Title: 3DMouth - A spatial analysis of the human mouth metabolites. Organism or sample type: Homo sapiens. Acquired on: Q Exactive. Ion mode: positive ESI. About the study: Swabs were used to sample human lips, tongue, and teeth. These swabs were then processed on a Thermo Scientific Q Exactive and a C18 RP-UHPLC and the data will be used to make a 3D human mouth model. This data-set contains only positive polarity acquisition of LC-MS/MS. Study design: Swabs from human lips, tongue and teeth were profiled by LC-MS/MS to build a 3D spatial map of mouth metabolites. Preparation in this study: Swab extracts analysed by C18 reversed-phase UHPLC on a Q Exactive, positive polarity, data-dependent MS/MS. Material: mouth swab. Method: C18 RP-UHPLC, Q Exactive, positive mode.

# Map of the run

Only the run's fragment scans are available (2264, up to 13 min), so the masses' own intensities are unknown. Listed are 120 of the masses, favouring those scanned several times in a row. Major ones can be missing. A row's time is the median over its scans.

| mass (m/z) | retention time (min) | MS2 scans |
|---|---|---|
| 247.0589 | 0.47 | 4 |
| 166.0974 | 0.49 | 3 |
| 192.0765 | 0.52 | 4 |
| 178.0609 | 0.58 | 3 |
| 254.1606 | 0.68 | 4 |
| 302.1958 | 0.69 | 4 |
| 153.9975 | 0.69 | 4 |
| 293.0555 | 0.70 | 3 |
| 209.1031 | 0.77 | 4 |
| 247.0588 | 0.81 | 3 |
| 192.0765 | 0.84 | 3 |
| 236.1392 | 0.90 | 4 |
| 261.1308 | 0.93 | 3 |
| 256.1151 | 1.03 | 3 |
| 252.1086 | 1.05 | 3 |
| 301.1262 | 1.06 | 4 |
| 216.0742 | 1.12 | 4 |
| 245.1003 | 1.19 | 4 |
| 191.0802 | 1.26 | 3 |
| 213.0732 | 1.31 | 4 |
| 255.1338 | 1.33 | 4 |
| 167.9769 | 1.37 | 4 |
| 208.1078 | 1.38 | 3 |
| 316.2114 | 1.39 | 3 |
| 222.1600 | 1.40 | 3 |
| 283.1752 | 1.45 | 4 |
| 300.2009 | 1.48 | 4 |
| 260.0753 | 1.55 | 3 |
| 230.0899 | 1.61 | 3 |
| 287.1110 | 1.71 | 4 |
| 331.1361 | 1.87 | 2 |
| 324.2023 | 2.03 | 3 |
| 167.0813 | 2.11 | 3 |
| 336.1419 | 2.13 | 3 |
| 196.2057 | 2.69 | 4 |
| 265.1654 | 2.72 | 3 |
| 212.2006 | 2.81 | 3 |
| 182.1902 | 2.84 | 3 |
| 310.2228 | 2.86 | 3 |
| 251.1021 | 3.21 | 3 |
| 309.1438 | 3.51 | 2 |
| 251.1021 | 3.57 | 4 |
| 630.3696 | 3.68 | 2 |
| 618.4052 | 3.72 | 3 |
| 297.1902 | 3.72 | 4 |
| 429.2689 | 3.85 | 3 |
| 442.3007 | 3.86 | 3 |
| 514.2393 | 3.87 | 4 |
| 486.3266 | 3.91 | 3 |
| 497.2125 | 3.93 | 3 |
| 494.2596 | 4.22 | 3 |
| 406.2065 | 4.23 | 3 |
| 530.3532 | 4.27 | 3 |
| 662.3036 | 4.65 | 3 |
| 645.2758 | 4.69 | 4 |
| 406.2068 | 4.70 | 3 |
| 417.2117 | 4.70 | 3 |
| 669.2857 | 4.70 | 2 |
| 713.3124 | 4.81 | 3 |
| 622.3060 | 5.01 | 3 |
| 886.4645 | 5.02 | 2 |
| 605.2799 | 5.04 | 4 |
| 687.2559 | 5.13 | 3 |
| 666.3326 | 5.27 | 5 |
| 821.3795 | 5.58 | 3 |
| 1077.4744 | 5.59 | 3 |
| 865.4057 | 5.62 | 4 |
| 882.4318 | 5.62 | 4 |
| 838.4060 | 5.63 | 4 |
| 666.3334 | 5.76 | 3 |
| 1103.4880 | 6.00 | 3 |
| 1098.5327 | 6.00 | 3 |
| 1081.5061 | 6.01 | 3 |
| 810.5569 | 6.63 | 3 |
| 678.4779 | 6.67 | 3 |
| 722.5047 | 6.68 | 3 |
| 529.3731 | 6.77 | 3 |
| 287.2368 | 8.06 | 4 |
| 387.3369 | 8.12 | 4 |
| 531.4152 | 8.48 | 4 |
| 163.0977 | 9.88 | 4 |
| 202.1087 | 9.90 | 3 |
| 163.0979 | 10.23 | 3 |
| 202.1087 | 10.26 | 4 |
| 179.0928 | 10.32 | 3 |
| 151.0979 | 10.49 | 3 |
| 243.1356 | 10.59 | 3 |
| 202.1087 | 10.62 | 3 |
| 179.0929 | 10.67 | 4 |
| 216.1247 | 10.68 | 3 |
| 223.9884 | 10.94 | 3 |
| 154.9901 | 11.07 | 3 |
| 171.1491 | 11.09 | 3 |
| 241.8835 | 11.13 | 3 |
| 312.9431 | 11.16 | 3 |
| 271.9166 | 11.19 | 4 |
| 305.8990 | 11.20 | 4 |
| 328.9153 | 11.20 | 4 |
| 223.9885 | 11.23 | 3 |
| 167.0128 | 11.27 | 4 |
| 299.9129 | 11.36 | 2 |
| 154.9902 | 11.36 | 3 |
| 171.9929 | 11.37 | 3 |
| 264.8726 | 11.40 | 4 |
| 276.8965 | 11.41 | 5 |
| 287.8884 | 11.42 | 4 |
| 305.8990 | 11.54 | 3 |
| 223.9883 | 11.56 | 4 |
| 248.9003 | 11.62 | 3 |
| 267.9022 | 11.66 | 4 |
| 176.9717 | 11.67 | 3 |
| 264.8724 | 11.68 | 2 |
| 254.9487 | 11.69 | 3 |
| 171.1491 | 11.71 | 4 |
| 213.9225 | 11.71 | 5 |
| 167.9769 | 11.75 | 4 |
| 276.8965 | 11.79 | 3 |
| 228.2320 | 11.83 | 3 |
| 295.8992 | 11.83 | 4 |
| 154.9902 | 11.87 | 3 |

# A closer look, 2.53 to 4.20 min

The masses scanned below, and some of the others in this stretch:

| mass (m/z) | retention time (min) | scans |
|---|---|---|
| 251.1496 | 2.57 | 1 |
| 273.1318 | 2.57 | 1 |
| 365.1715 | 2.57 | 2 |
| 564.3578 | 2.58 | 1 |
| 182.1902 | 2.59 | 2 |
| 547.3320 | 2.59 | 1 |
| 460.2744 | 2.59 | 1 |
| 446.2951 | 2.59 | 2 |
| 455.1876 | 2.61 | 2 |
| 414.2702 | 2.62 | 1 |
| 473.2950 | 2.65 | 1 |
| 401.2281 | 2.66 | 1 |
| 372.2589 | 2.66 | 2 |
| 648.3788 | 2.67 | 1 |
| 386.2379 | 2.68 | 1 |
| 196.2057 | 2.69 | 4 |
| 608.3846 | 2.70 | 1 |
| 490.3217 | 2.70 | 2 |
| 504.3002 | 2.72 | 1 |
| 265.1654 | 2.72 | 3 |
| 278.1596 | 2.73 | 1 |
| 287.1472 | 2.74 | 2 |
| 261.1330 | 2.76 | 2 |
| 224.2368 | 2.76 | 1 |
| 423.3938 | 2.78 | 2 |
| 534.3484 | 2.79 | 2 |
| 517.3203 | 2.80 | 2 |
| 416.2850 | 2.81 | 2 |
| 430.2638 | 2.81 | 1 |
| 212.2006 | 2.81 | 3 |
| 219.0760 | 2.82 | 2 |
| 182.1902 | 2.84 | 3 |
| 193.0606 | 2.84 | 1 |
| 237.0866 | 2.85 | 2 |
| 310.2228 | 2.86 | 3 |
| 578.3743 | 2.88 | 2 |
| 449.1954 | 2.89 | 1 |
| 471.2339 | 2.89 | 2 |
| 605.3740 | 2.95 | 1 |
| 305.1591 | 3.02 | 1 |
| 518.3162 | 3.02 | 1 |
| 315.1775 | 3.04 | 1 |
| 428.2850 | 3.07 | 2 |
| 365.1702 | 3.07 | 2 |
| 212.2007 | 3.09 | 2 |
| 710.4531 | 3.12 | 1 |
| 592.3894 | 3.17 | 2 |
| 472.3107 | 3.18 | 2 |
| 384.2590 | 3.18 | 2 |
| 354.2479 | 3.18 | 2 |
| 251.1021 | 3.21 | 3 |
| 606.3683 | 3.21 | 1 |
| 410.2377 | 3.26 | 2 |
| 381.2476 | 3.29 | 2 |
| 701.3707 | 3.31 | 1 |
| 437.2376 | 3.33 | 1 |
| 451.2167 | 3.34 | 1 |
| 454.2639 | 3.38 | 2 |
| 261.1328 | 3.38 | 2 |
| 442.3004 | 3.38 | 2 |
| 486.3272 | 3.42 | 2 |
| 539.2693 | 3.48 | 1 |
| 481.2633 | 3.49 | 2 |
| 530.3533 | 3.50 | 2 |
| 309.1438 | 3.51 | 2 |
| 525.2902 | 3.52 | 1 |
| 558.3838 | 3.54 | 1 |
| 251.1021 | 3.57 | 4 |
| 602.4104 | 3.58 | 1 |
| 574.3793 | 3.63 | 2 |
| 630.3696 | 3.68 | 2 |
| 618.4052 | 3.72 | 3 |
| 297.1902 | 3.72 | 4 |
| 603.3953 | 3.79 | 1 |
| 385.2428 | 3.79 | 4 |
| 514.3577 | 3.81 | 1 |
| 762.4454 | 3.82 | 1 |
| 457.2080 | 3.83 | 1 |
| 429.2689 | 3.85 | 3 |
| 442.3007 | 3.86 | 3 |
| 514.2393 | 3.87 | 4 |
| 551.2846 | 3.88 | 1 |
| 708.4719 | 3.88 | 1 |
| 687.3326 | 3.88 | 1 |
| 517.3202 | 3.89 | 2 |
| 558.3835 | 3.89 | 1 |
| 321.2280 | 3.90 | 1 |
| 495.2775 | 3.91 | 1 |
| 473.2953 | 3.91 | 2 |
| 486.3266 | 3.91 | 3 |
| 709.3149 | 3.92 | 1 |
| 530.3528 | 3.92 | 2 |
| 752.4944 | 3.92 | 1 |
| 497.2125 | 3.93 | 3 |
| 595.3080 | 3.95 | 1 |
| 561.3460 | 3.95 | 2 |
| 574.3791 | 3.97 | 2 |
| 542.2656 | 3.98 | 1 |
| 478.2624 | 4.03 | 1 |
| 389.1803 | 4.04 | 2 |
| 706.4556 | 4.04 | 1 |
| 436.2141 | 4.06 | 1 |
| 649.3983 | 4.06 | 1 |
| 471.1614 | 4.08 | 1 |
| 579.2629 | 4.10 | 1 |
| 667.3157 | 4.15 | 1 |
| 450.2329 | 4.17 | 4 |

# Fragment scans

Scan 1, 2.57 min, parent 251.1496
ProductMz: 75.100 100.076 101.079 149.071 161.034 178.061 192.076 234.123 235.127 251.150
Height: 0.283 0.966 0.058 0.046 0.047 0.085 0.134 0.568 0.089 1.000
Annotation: C12H19N4O2+; most likely C12H18N4O2 as [M+H]+. No structure assigned. Likely class: Benzene and substituted derivatives.
Annotated peaks:
- 100.076 = C5H10NO+
- 149.071 = C8H9N2O+
- 178.061 = C8H8N3O2+
- 192.076 = C9H10N3O2+
- 234.123 = C12H16N3O2+
- 251.150 = C12H19N4O2+ precursor

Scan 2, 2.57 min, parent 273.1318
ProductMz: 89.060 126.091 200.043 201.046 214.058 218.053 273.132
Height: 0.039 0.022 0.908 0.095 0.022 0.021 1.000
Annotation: Appears at about the same time as scan 1, and the two masses fit one molecule, C12H18N4O2, as [M+H]+ there and [M+Na]+ here. So this ion is probably C12H18N4NaO2+.
Annotated peaks:
- 200.043 = C8H7N3NaO2+
- 273.132 = C12H18N4NaO2+ precursor

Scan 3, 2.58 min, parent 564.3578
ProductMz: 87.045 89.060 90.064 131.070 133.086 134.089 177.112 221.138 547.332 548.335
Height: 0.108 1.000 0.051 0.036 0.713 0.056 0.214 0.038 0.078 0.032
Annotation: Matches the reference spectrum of dodecaethylene glycol. Formula C24H50O13, ion [M+NH4]+, structure O(CCOCCOCCO)CCOCCOCCOCCOCCOCCOCCOCCOCCO. (Organic oxygen compounds / Organooxygen compounds).
Annotated peaks:
- 87.045 = C4H7O2+
- 89.060 = C4H9O2+ (*CCOCCO)
- 131.070 = C6H11O3+
- 177.112 = C8H17O4+ (*CCOCCOCCOCCO)
- 221.138 = C10H21O5+ (*CCOCCOCCOCCOCCO)
- 547.332 = C24H51O13+

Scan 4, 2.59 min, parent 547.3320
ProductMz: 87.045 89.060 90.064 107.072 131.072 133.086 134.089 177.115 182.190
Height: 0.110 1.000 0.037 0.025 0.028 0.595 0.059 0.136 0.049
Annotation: Elutes with scan 3, and the two masses fit one molecule, C24H50O13, as [M+NH4]+ there and [M+H]+ here. [M+H]+ of C24H50O13, probably dodecaethylene glycol, OCCOCCOCCOCCOCCOCCOCCOCCOCCOCCOCCOCCO. Likely class: Organooxygen compounds.
Chance of each structure for C24H50O13 [M+H]+:
- 0.84 dodecaethylene glycol, OCCOCCOCCOCCOCCOCCOCCOCCOCCOCCOCCOCCO
- 0.16 something else
Annotated peaks:
- 87.045 = C4H7O2+
- 89.060 = C4H9O2+ (*CCOCCO)

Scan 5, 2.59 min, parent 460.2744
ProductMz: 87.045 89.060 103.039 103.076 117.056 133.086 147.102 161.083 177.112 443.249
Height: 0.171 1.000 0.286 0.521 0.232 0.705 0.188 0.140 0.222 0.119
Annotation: The ion is C19H42NO11+. Likely class: Carboxylic acids and derivatives.
Annotated peaks:
- 87.045 = C4H7O2+
- 89.060 = C4H9O2+
- 103.039 = C4H7O3+
- 103.076 = C5H11O2+
- 147.102 = C7H15O3+
- 161.083 = C10H11NO+•
- 177.112 = C8H17O4+
- 443.249 = C19H39O11+

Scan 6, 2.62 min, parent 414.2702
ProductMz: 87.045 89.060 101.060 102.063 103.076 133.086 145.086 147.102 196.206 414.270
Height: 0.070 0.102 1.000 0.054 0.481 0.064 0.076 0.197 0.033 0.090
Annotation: C18H40NO9+; most likely C18H36O9 as [M+NH4]+. No structure assigned.
Chance of each structure for C18H36O9 [M+NH4]+:
- 0.38 CCOC(=O)CCOCCOCCOCCOCCOCCOCCOC
- 0.15 COCCOCCOCCOCCOCCOCCOCCOCCC=O
- 0.04 COCCOCCOCCOCCOCCOCCOCCCC(=O)OC (in silico)
- 0.43 something else
Annotated peaks:
- 87.045 = C4H7O2+
- 89.060 = C4H9O2+
- 101.060 = C5H9O2+
- 103.076 = C5H11O2+
- 145.086 = C7H13O3+
- 147.102 = C7H15O3+
- 414.270 = C18H40NO9+ precursor

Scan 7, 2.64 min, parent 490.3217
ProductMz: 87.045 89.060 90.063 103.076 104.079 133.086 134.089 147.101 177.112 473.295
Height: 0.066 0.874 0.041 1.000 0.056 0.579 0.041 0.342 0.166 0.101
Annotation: [M+NH4]+ of C21H44O11, probably COCCOCCOCCOCCOCCOCCOCCOCCOCCOCCO. Likely class: Organooxygen compounds.
Chance of each structure for C21H44O11 [M+NH4]+:
- 0.75 COCCOCCOCCOCCOCCOCCOCCOCCOCCOCCO
- 0.25 something else
Annotated peaks:
- 87.045 = C4H7O2+
- 89.060 = C4H9O2+
- 103.076 = C5H11O2+ (*CCOCCOC)
- 147.101 = C7H15O3+ (*CCOCCOCCOC)
- 177.112 = C8H17O4+
- 473.295 = C21H45O11+

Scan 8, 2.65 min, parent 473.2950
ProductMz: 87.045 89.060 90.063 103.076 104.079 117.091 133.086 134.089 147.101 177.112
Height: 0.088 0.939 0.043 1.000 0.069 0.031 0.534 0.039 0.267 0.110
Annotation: Comes out with scan 7, and together they fit one molecule, C21H44O11, as [M+NH4]+ there and [M+H]+ here. So this ion is probably C21H45O11+.
Annotated peaks:
- 87.045 = C4H7O2+
- 89.060 = C4H9O2+
- 103.076 = C5H11O2+
- 117.091 = C6H13O2+
- 147.101 = C7H15O3+
- 177.112 = C8H17O4+

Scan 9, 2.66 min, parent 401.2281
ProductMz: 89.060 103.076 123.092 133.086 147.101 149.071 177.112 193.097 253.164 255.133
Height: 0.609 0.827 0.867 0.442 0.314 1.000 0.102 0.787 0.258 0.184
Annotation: C19H33N2O7+; most likely C19H32N2O7 as [M+H]+. No structure assigned.
Annotated peaks:
- 89.060 = C4H9O2+
- 103.076 = C5H11O2+
- 123.092 = C7H11N2+
- 147.101 = C7H15O3+
- 149.071 = C8H9N2O+
- 177.112 = C8H17O4+
- 193.097 = C10H13N2O2+
- 253.164 = C11H25O6+
- 255.133 = C12H19N2O4+

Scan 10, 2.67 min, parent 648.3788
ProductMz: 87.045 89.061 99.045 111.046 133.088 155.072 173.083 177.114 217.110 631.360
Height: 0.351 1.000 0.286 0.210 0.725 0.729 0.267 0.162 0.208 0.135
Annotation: The ion is C28H58NO15+.
Annotated peaks:
- 87.045 = C4H7O2+
- 89.061 = C4H9O2+
- 99.045 = C5H7O2+
- 173.083 = C11H11NO+•
- 177.114 = C11H15NO+•
- 217.110 = C13H15NO2+•

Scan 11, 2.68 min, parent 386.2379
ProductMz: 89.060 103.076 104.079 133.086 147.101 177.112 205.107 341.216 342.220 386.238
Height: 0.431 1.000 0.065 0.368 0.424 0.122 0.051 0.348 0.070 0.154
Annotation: C16H36NO9+; most likely C16H32O9 as [M+NH4]+. No structure assigned. Likely class: Carboxylic acids and derivatives.
Chance of each structure for C16H32O9 [M+NH4]+:
- 0.49 COCCOCCOCCOCCOCCOCCOCCOC=O
- 0.17 COCCOCCOCCOCCOCCOCCOCCC(=O)O
- 0.34 something else
Annotated peaks:
- 89.060 = C4H9O2+
- 103.076 = C5H11O2+
- 147.101 = C7H15O3+
- 177.112 = C8H17O4+
- 205.107 = C9H17O5+
- 341.216 = C15H33O8+
- 386.238 = C16H36NO9+ precursor

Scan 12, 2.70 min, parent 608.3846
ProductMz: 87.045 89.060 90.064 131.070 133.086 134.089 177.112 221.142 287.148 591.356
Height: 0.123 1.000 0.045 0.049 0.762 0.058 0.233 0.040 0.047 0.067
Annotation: Level 3: C26H54O14 | [M+NH4]+ | HO-PEG13-OH or isomer | OCCOCCOCCOCCOCCOCCOCCOCCOCCOCCOCCOCCOCCO.
Annotated peaks:
- 87.045 = C4H7O2+
- 89.060 = C4H9O2+
- 177.112 = C8H17O4+

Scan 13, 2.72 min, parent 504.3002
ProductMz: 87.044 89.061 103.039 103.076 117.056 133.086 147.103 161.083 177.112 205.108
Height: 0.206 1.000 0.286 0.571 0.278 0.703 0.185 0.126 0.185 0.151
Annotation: C21H46NO12+; most likely C21H42O12 as [M+NH4]+. No structure assigned. Likely class: Carboxylic acids and derivatives.
Chance of each structure for C21H42O12 [M+NH4]+:
- 0.21 COC(=O)COCCOCCOCCOCCOCCOCCOCCOCCOCCO
- 0.79 something else
Annotated peaks:
- 87.044 = C4H7O2+
- 89.061 = C4H9O2+
- 103.039 = C4H7O3+
- 103.076 = C5H11O2+
- 161.083 = C10H11NO+•
- 177.112 = C8H17O4+
- 205.108 = C9H17O5+

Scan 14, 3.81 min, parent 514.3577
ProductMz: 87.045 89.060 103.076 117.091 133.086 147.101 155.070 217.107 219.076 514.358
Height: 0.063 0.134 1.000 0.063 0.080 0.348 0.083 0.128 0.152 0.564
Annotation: Candidate ion formulas, none certain: C24H52NO10+, score 0.39. Small ions: 89.060 C4H9O2+, 87.045 C4H7O2+.

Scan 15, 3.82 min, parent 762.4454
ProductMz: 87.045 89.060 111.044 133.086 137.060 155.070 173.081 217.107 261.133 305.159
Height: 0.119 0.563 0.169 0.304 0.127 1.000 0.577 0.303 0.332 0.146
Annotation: Small ions: 89.060 C4H9O2+, 87.045 C4H7O2+.

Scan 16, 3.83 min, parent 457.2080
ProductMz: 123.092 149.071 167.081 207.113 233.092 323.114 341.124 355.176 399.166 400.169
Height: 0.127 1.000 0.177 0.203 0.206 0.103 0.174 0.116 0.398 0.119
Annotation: Candidate ion formulas, none certain: C23H29N4O6+, score 0.17. Small ions: 123.092 C7H11N2+.

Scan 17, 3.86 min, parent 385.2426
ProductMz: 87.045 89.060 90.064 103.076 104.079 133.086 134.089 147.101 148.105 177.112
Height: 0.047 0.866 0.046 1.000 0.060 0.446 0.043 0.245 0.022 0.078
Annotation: Tentatively COCCOCCOCCOCCOCCOCCOCCOCCO (C17H36O9, [M+H]+). Likely class: Organooxygen compounds.
Chance of each structure for C17H36O9 [M+H]+:
- 0.53 COCCOCCOCCOCCOCCOCCOCCOCCO
- 0.47 something else
Annotated peaks:
- 87.045 = C4H7O2+
- 89.060 = C4H9O2+
- 103.076 = C5H11O2+
- 147.101 = C7H15O3+
- 177.112 = C8H17O4+

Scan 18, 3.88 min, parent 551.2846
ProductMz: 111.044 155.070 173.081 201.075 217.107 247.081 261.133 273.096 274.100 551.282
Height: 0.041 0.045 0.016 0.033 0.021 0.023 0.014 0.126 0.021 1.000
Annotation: Ion formula probably C24H48KO11+. Another ion of the same compound would help confirm this.
Annotated peaks:
- 111.044 = C6H7O2+
- 173.081 = C8H13O4+
- 201.075 = C9H13O5+
- 217.107 = C10H17O5+
- 247.081 = C10H15O7+
- 261.133 = C12H21O6+
- 273.096 = C12H17O7+
- 551.282 = C24H48KO11+ precursor

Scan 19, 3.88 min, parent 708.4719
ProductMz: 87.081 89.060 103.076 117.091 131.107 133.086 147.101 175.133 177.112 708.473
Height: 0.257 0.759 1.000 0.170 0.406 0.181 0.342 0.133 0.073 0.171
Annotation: C32H70NO15+; most likely C32H66O15 as [M+NH4]+. No structure assigned. Likely class: Organooxygen compounds.
Annotated peaks:
- 87.081 = C5H11O+
- 89.060 = C4H9O2+
- 103.076 = C5H11O2+
- 117.091 = C6H13O2+
- 131.107 = C7H15O2+
- 147.101 = C7H15O3+
- 175.133 = C9H19O3+
- 177.112 = C8H17O4+
- 708.473 = C32H70NO15+ precursor

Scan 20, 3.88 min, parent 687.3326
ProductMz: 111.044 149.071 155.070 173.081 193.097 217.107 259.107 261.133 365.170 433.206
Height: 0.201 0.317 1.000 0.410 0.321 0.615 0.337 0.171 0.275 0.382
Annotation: Ion formula probably C32H51N2O14+.
Annotated peaks:
- 111.044 = C6H7O2+
- 149.071 = C8H9N2O+
- 173.081 = C8H13O4+
- 193.097 = C10H13N2O2+
- 217.107 = C10H17O5+
- 259.107 = C14H15N2O3+
- 261.133 = C12H21O6+
- 365.170 = C18H25N2O6+

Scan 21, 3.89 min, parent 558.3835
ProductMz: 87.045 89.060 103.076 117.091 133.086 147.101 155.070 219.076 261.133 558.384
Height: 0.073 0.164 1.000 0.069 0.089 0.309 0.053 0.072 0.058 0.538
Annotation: C26H56NO11+; most likely C26H52O11 as [M+NH4]+. No structure assigned.
Chance of each structure:
- 0.08 COCCOCCOCCOCCOCCOCCOCCOCCOCCCCC(=O)OC(C)(C)C as [M+NH4]+ (in silico)
- 0.07 CCCNCCOCCOCCOCCOCCOCCOCCOCCOCCOCCOCCOC as [M+H]+
- 0.03 COCCOCCOCCOCCOCCOCCOCCOCCOC(C)C(=O)OC(C)CC(C)C as [M+NH4]+
- 0.82 something else
Annotated peaks:
- 87.045 = C4H7O2+
- 89.060 = C4H9O2+
- 103.076 = C5H11O2+
- 117.091 = C6H13O2+
- 147.101 = C7H15O3+
- 261.133 = C12H21O6+
- 558.384 = C26H56NO11+ precursor

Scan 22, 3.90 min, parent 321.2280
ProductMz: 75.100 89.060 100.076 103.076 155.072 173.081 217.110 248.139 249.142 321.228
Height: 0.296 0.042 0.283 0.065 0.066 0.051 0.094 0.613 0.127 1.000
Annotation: Tentatively CCN(CC)C(=O)Nc1ccc(C)c(NC(=O)N(CC)CC)c1 or a related isomer (C17H28N4O2, [M+H]+).
Chance of each structure for C17H28N4O2 [M+H]+:
- 0.31 CCN(CC)C(=O)Nc1ccc(C)c(NC(=O)N(CC)CC)c1
- 0.04 CCN(CC)C(=O)Nc1cccc(NC(=O)N(CC)CC)c1C
- 0.65 something else
Annotated peaks:
- 100.076 = C5H10NO+
- 103.076 = C5H11O2+
- 217.110 = C13H15NO2+•
- 248.139 = C13H18N3O2+
- 321.228 = C17H29N4O2+ precursor

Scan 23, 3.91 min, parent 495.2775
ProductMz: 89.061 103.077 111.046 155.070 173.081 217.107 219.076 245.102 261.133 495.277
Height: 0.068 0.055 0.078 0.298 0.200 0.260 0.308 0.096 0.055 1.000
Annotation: The ion is C21H44NaO11+. Likely class: Organooxygen compounds. Another ion of the same compound would help confirm this.
Annotated peaks:
- 89.061 = C4H9O2+
- 173.081 = C8H13O4+
- 217.107 = C10H17O5+
- 495.277 = C21H44NaO11+ precursor

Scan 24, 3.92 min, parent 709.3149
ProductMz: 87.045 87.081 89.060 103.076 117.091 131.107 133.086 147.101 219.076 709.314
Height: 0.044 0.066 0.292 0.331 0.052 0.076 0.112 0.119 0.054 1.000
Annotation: Ion formula probably C32H50N2NaO14+. Another ion of the same compound would help confirm this.
Annotated peaks:
- 87.045 = C4H7O2+
- 87.081 = C5H11O+
- 89.060 = C4H9O2+
- 103.076 = C5H11O2+
- 117.091 = C6H13O2+
- 131.107 = C7H15O2+
- 147.101 = C7H15O3+
- 219.076 = C11H11N2O3+
- 709.314 = C32H50N2NaO14+ precursor

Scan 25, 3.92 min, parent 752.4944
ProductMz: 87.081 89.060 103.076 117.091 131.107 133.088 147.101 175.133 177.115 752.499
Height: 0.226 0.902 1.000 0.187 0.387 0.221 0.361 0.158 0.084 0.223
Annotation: C34H74NO16+; most likely C34H70O16 as [M+NH4]+. No structure assigned. Likely class: Organooxygen compounds.
Chance of each structure for C34H70O16 [M+NH4]+:
- 0.24 CCCOCCOCCOCCOCCOCCOCCOCCOCCOCCOCCOCCOCCOCCOCCOCCOC
- 0.05 COCCOCCOCCOCCOCCOCCOCCOCCOCCOCCOCCOCCOCCOCCOCCOC(C)C (in silico)
- 0.71 something else
Annotated peaks:
- 87.081 = C5H11O+
- 89.060 = C4H9O2+
- 103.076 = C5H11O2+
- 117.091 = C6H13O2+
- 131.107 = C7H15O2+
- 147.101 = C7H15O3+
- 175.133 = C9H19O3+
- 752.499 = C34H74NO16+ precursor

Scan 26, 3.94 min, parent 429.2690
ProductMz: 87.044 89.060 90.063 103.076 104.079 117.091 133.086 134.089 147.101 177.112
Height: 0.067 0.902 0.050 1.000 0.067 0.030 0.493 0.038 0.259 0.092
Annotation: [M+H]+ of C19H40O10, probably nonaethylene glycol monomethyl ether, COCCOCCOCCOCCOCCOCCOCCOCCOCCO. Likely class: Organooxygen compounds.
Chance of each structure for C19H40O10 [M+H]+:
- 0.76 nonaethylene glycol monomethyl ether, COCCOCCOCCOCCOCCOCCOCCOCCOCCO
- 0.24 something else
Annotated peaks:
- 87.044 = C4H7O2+
- 89.060 = C4H9O2+
- 103.076 = C5H11O2+ (*CCOCCOC)
- 147.101 = C7H15O3+ (*CCOCCOCCOC)
- 177.112 = C8H17O4+

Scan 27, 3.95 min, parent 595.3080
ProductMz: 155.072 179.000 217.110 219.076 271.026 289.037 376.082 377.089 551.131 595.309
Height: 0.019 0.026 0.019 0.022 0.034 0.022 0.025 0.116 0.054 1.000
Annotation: The ion is C26H52KO12+. Another ion of the same compound would help confirm this.

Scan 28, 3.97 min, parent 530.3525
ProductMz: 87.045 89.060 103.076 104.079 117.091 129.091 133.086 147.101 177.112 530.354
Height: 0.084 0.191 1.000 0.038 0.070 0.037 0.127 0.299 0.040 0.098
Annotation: Tentatively C=CCOCCOCCOCCOCCOCCOCCOCCOCCOCCOCCOC (C24H48O11, [M+NH4]+). Likely class: Organooxygen compounds.
Chance of each structure for C24H48O11 [M+NH4]+:
- 0.55 C=CCOCCOCCOCCOCCOCCOCCOCCOCCOCCOCCOC
- 0.03 C=COCCCOCCOCCOCCOCCOCCOCCOCCOCCOCCOC
- 0.42 something else
Annotated peaks:
- 87.045 = C4H7O2+
- 89.060 = C4H9O2+
- 103.076 = C5H11O2+
- 117.091 = C6H13O2+
- 147.101 = C7H15O3+
- 530.354 = C24H52NO11+ precursor

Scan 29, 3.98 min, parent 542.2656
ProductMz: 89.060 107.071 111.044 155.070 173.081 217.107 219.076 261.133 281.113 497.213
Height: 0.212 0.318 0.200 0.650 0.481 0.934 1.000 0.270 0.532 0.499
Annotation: Small ions: 107.071 C4H11O3+, 89.060 C4H9O2+.

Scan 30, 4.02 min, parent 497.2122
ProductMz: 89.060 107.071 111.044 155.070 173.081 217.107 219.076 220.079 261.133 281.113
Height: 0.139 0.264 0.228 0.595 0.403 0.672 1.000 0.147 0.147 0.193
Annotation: Likely magnesium adduct ion: MgC17H37N4O9S+.

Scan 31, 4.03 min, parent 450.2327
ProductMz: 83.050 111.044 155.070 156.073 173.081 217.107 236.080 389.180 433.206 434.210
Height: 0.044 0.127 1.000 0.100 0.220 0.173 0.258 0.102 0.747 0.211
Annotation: [M+NH4]+ of C20H32O10, probably 1,4,7,14,17,20-hexaoxacyclohexacosane-8,13,21,26-tetrone, O=C1CCCCC(=O)OCCOCCOC(=O)CCCCC(=O)OCCOCCO1. Likely class: Carboxylic acids and derivatives.
Chance of each structure for C20H32O10 [M+NH4]+:
- 0.74 1,4,7,14,17,20-hexaoxacyclohexacosane-8,13,21,26-tetrone, O=C1CCCCC(=O)OCCOCCOC(=O)CCCCC(=O)OCCOCCO1
- 0.26 something else
Annotated peaks:
- 83.050 = C5H7O+
- 111.044 = C6H7O2+
- 173.081 = C8H13O4+
- 217.107 = C10H17O5+
- 389.180 = C18H29O9+
- 433.206 = C20H33O10+

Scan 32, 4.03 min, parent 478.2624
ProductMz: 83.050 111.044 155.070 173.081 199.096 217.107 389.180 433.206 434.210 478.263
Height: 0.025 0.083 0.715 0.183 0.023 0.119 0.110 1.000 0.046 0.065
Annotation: Candidate ion formulas, none certain: C26H40NO5S+, score 0.57; C22H40NO10+, score 0.30. Top candidate: [M+H]+ of C26H39NO5S. Assuming C26H40NO5S+: fragments: 433.206 C24H33O5S+, 389.180 C22H29O4S+, 217.107 C10H17O5+, 173.081 C8H13O4+, 111.044 C6H7O2+. Precursor loses C2H7N to 433.206.

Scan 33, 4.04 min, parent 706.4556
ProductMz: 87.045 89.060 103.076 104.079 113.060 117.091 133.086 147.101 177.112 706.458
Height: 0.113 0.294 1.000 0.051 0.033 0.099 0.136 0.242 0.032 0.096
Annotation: Ion formula probably C32H68NO15+.
Annotated peaks:
- 87.045 = C4H7O2+
- 89.060 = C4H9O2+
- 103.076 = C5H11O2+
- 117.091 = C6H13O2+
- 147.101 = C7H15O3+
- 706.458 = C32H68NO15+ precursor

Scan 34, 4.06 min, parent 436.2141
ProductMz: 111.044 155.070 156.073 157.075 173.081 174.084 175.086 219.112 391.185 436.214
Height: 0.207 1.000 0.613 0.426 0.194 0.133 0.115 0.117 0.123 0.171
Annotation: Likely magnesium adduct ion: MgC16H34N3O9+.

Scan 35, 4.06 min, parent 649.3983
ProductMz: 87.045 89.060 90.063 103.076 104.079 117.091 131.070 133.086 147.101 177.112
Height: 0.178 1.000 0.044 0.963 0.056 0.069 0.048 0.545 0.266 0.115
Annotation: Tentatively COCCOCCOCCOCCOCCOCCOCCOCCOCCOCCOCCOCCOCCOCCO (C29H60O15, [M+H]+).
Chance of each structure for C29H60O15 [M+H]+:
- 0.56 COCCOCCOCCOCCOCCOCCOCCOCCOCCOCCOCCOCCOCCOCCO
- 0.44 something else
Annotated peaks:
- 87.045 = C4H7O2+
- 89.060 = C4H9O2+
- 103.076 = C5H11O2+
- 117.091 = C6H13O2+
- 131.070 = C6H11O3+
- 147.101 = C7H15O3+
- 177.112 = C8H17O4+

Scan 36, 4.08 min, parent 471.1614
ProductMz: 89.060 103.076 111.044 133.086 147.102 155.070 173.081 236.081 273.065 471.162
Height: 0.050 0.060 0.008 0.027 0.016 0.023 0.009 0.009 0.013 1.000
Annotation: Ion formula probably C20H32KO10+. Another ion of the same compound would help confirm this.
Annotated peaks:
- 89.060 = C4H9O2+
- 103.076 = C5H11O2+
- 111.044 = C6H7O2+
- 147.102 = C7H15O3+
- 173.081 = C8H13O4+
- 471.162 = C20H32KO10+ precursor

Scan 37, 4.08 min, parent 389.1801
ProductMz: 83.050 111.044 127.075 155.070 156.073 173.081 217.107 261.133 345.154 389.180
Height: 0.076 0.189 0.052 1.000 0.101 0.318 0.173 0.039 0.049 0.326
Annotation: Ion formula probably C18H29O9+. Possibly formed in the source.
Annotated peaks:
- 83.050 = C5H7O+
- 111.044 = C6H7O2+
- 127.075 = C7H11O2+
- 173.081 = C8H13O4+
- 217.107 = C10H17O5+
- 345.154 = C16H25O8+
- 389.180 = C18H29O9+ precursor

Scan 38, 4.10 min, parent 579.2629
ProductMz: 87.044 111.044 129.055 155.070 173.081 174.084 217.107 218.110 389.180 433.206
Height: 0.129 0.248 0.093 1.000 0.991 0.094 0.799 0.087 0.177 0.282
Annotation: C26H43O14+; most likely C26H42O14 as [M+H]+. No structure assigned.
Chance of each structure for C26H42O14 [M+H]+:
- 0.18 O=C(O)CCCCC(=O)OCCOCCOC(=O)CCCCC(=O)OCCOCCOC(=O)CCCCC(=O)O (in silico)
- 0.82 something else
Annotated peaks:
- 87.044 = C4H7O2+
- 111.044 = C6H7O2+
- 129.055 = C6H9O3+
- 173.081 = C8H13O4+
- 217.107 = C10H17O5+
- 389.180 = C18H29O9+
- 433.206 = C20H33O10+

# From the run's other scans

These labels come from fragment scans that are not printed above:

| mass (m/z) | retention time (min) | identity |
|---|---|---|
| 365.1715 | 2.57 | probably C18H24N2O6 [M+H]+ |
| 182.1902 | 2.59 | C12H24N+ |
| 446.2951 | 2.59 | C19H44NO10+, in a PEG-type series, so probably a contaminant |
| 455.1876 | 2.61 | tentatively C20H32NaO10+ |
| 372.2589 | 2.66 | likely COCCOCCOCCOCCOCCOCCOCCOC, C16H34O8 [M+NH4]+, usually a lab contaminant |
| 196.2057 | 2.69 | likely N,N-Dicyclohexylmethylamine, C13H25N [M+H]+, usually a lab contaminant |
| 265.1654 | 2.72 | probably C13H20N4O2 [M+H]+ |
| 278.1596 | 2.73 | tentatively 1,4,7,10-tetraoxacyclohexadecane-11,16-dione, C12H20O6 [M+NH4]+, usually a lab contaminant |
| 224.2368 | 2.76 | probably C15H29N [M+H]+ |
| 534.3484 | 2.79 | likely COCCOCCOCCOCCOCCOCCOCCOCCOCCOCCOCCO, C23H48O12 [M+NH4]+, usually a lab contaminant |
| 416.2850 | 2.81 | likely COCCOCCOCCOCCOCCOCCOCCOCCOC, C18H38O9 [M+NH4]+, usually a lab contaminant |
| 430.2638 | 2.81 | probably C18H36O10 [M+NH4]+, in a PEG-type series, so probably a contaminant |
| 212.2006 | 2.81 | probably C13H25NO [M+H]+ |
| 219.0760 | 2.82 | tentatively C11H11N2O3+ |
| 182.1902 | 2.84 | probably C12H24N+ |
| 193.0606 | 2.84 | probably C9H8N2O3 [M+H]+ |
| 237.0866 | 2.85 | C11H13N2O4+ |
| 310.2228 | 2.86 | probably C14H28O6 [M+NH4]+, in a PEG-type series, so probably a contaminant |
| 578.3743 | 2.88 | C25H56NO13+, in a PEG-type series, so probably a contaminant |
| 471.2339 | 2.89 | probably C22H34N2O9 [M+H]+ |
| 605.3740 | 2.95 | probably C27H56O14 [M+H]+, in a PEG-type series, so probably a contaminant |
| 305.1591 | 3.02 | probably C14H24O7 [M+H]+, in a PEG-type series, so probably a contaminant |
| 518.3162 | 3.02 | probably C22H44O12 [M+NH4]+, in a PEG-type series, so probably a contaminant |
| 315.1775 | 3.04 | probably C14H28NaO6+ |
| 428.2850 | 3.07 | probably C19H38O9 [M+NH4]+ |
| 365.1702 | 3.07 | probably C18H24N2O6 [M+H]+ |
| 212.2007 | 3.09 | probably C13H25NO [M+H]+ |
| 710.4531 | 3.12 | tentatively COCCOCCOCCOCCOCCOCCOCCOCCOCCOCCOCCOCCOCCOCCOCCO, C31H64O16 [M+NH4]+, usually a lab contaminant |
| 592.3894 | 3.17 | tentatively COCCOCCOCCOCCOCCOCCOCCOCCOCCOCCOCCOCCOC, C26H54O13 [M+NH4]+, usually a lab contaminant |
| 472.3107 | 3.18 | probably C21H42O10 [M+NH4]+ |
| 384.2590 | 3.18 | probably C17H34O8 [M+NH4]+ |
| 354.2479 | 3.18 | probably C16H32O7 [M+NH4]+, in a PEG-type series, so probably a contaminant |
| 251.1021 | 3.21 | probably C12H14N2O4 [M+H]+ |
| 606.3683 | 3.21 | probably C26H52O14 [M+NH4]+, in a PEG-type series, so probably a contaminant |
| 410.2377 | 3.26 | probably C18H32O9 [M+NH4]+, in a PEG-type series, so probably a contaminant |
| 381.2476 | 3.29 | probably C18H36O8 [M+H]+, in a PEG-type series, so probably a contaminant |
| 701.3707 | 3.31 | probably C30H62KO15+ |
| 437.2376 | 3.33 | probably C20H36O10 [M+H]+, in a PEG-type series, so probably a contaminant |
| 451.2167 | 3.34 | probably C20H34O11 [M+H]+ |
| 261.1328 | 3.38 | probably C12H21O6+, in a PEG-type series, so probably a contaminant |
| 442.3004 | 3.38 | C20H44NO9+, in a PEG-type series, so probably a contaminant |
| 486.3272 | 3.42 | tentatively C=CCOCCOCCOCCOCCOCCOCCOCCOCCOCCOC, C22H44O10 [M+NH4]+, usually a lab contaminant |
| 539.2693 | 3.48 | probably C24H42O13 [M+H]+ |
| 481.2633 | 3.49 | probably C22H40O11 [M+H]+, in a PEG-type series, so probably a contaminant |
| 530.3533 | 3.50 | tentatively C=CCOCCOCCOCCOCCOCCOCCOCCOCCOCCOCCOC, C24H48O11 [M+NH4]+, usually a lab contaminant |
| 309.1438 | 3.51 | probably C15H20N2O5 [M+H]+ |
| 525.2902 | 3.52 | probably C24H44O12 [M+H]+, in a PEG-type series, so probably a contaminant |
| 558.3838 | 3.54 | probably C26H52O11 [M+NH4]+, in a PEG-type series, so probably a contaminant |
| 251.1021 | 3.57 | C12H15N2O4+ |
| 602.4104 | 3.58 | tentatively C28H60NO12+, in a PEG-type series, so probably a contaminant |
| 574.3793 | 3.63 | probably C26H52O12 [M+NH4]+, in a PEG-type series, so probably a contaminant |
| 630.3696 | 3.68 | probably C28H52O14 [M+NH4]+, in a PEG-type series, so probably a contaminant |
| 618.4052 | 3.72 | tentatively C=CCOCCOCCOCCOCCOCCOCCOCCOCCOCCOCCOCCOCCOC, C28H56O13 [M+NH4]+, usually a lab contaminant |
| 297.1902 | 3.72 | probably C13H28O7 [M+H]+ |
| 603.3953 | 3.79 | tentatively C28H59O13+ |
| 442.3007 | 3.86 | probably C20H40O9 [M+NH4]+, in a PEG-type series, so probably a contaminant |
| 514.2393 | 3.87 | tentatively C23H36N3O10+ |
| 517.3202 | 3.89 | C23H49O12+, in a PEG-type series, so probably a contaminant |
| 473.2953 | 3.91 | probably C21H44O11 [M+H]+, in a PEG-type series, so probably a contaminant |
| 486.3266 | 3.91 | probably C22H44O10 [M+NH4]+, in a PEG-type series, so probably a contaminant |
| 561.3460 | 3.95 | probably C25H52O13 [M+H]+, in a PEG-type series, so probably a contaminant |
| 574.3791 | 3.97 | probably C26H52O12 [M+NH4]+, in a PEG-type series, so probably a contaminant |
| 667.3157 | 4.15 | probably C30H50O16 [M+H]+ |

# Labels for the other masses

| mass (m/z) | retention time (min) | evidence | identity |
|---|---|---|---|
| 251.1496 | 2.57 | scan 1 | probably C12H18N4O2 [M+H]+ |
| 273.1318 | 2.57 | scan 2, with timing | probably [M+Na]+ of the molecule that gives 251.1496 (C12H18N4O2) |
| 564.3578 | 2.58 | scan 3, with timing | probably [M+NH4]+ of the molecule that gives 547.3320 (likely dodecaethylene glycol), usually a lab contaminant |
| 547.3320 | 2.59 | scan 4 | likely dodecaethylene glycol, C24H50O13 [M+H]+, usually a lab contaminant |
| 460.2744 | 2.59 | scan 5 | C19H42NO11+ |
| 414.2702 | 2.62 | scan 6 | probably C18H36O9 [M+NH4]+ |
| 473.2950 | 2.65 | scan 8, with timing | probably [M+H]+ of the molecule that gives 490.3217 (likely COCCOCCOCCOCCOCCOCCOCCOCCOCCOCCO), usually a lab contaminant |
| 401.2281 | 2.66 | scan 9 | probably C19H32N2O7 [M+H]+ |
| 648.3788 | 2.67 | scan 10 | C28H58NO15+ |
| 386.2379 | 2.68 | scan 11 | probably C16H32O9 [M+NH4]+, in a PEG-type series, so probably a contaminant |
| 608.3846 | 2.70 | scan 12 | tentatively HO-PEG13-OH or an isomer, C26H54O14 [M+NH4]+, usually a lab contaminant |
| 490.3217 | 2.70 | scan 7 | likely COCCOCCOCCOCCOCCOCCOCCOCCOCCOCCO, C21H44O11 [M+NH4]+, usually a lab contaminant |
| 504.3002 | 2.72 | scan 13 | probably C21H42O12 [M+NH4]+ |
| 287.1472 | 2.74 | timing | probably [M+Na]+ of the molecule that gives 265.1654 (C13H20N4O2) |
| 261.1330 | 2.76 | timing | probably [M+H]+ of the molecule that gives 278.1596 (tentatively 1,4,7,10-tetraoxacyclohexadecane-11,16-dione), usually a lab contaminant |
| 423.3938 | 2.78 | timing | probably [2M+H]+ of the molecule that gives 212.2006 (C13H25NO) |
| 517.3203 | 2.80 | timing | probably [M+H]+ of the molecule that gives 534.3484 (likely COCCOCCOCCOCCOCCOCCOCCOCCOCCOCCOCCO), usually a lab contaminant |
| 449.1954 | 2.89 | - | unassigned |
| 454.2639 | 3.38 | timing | probably [M+NH4]+ of the molecule that gives 437.2376 (C20H36O10), in a PEG-type series, so probably a contaminant |
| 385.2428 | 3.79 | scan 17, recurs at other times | tentatively COCCOCCOCCOCCOCCOCCOCCOCCO, C17H36O9 [M+H]+, usually a lab contaminant (perhaps background, or a peak's tail) |
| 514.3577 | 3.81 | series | likely an ethoxylated polymer, in a series with steps of C2H4O |
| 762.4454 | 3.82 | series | likely an ethoxylated polymer, in a series with steps of C2H4O |
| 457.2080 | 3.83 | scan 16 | unassigned |
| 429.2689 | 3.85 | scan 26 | likely nonaethylene glycol monomethyl ether, C19H40O10 [M+H]+, usually a lab contaminant |
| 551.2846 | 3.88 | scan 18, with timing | probably [M+K]+ of the molecule that gives 530.3528 (tentatively C=CCOCCOCCOCCOCCOCCOCCOCCOCCOCCOCCOC), usually a lab contaminant |
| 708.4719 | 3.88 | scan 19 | probably C32H66O15 [M+NH4]+, in a PEG-type series, so probably a contaminant |
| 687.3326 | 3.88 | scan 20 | tentatively C32H51N2O14+ |
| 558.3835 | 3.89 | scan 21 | probably C26H52O11 [M+NH4]+, in a PEG-type series, so probably a contaminant |
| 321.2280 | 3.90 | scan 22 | tentatively CCN(CC)C(=O)Nc1ccc(C)c(NC(=O)N(CC)CC)c1 or an isomer, C17H28N4O2 [M+H]+ |
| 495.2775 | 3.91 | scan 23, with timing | probably [M+Na]+ of the molecule that gives 473.2953 (C21H44O11), in a PEG-type series, so probably a contaminant |
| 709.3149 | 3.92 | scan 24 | tentatively C32H50N2NaO14+ |
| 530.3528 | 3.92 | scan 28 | tentatively C=CCOCCOCCOCCOCCOCCOCCOCCOCCOCCOCCOC, C24H48O11 [M+NH4]+, usually a lab contaminant |
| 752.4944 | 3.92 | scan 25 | probably C34H70O16 [M+NH4]+, in a PEG-type series, so probably a contaminant |
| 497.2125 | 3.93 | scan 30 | probably a magnesium adduct ion |
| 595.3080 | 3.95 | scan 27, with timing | probably [M+K]+ of the molecule that gives 574.3791 (C26H52O12), in a PEG-type series, so probably a contaminant |
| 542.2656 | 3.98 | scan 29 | unassigned |
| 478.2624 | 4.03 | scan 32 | unassigned |
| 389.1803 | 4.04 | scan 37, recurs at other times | tentatively C18H29O9+ (perhaps background, or a peak's tail) |
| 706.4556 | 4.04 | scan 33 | tentatively C32H68NO15+, in a PEG-type series, so probably a contaminant |
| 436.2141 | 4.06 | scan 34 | probably a magnesium adduct ion |
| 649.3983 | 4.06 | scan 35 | tentatively COCCOCCOCCOCCOCCOCCOCCOCCOCCOCCOCCOCCOCCOCCO, C29H60O15 [M+H]+, usually a lab contaminant |
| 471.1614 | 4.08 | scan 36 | tentatively C20H32KO10+ |
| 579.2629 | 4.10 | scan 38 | probably C26H42O14 [M+H]+ |
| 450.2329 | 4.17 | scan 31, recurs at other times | likely 1,4,7,14,17,20-hexaoxacyclohexacosane-8,13,21,26-tetrone, C20H32O10 [M+NH4]+, usually a lab contaminant (perhaps background, or a peak's tail) |

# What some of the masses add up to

- At 2.57 min, 2 masses probably come from one molecule, C12H18N4O2: 251.1496 [M+H]+ and 273.1318 [M+Na]+.
- At 2.59 min, 2 masses probably come from one molecule, likely dodecaethylene glycol (C24H50O13), usually a lab contaminant: 547.3320 [M+H]+ and 564.3578 [M+NH4]+.
- At 2.70 min, 2 masses probably come from one molecule, likely COCCOCCOCCOCCOCCOCCOCCOCCOCCOCCO (C21H44O11), usually a lab contaminant: 490.3217 [M+NH4]+ and 473.2950 [M+H]+.
- At 2.72 min, 2 masses probably come from one molecule, C13H20N4O2: 265.1654 [M+H]+ and 287.1472 [M+Na]+.
- At 2.73 min, 2 masses probably come from one molecule, tentatively 1,4,7,10-tetraoxacyclohexadecane-11,16-dione (C12H20O6), usually a lab contaminant: 278.1596 [M+NH4]+ and 261.1330 [M+H]+.
- At 2.79 min, 2 masses probably come from one molecule, likely COCCOCCOCCOCCOCCOCCOCCOCCOCCOCCOCCO (C23H48O12), usually a lab contaminant: 534.3484 [M+NH4]+ and 517.3203 [M+H]+.
- At 2.81 min, 2 masses probably come from one molecule, C13H25NO: 212.2006 [M+H]+ and 423.3938 [2M+H]+.
- At 3.33 min, 2 masses probably come from one molecule, C20H36O10, in a PEG-type series, so probably a contaminant: 437.2376 [M+H]+ and 454.2639 [M+NH4]+.
- At 3.91 min, 2 masses probably come from one molecule, C21H44O11, in a PEG-type series, so probably a contaminant: 473.2953 [M+H]+ and 495.2775 [M+Na]+.
- At 3.92 min, 2 masses probably come from one molecule, tentatively C=CCOCCOCCOCCOCCOCCOCCOCCOCCOCCOCCOC (C24H48O11), usually a lab contaminant: 530.3528 [M+NH4]+ and 551.2846 [M+K]+.
- At 3.97 min, 2 masses probably come from one molecule, C26H52O12, in a PEG-type series, so probably a contaminant: 574.3791 [M+NH4]+ and 595.3080 [M+K]+.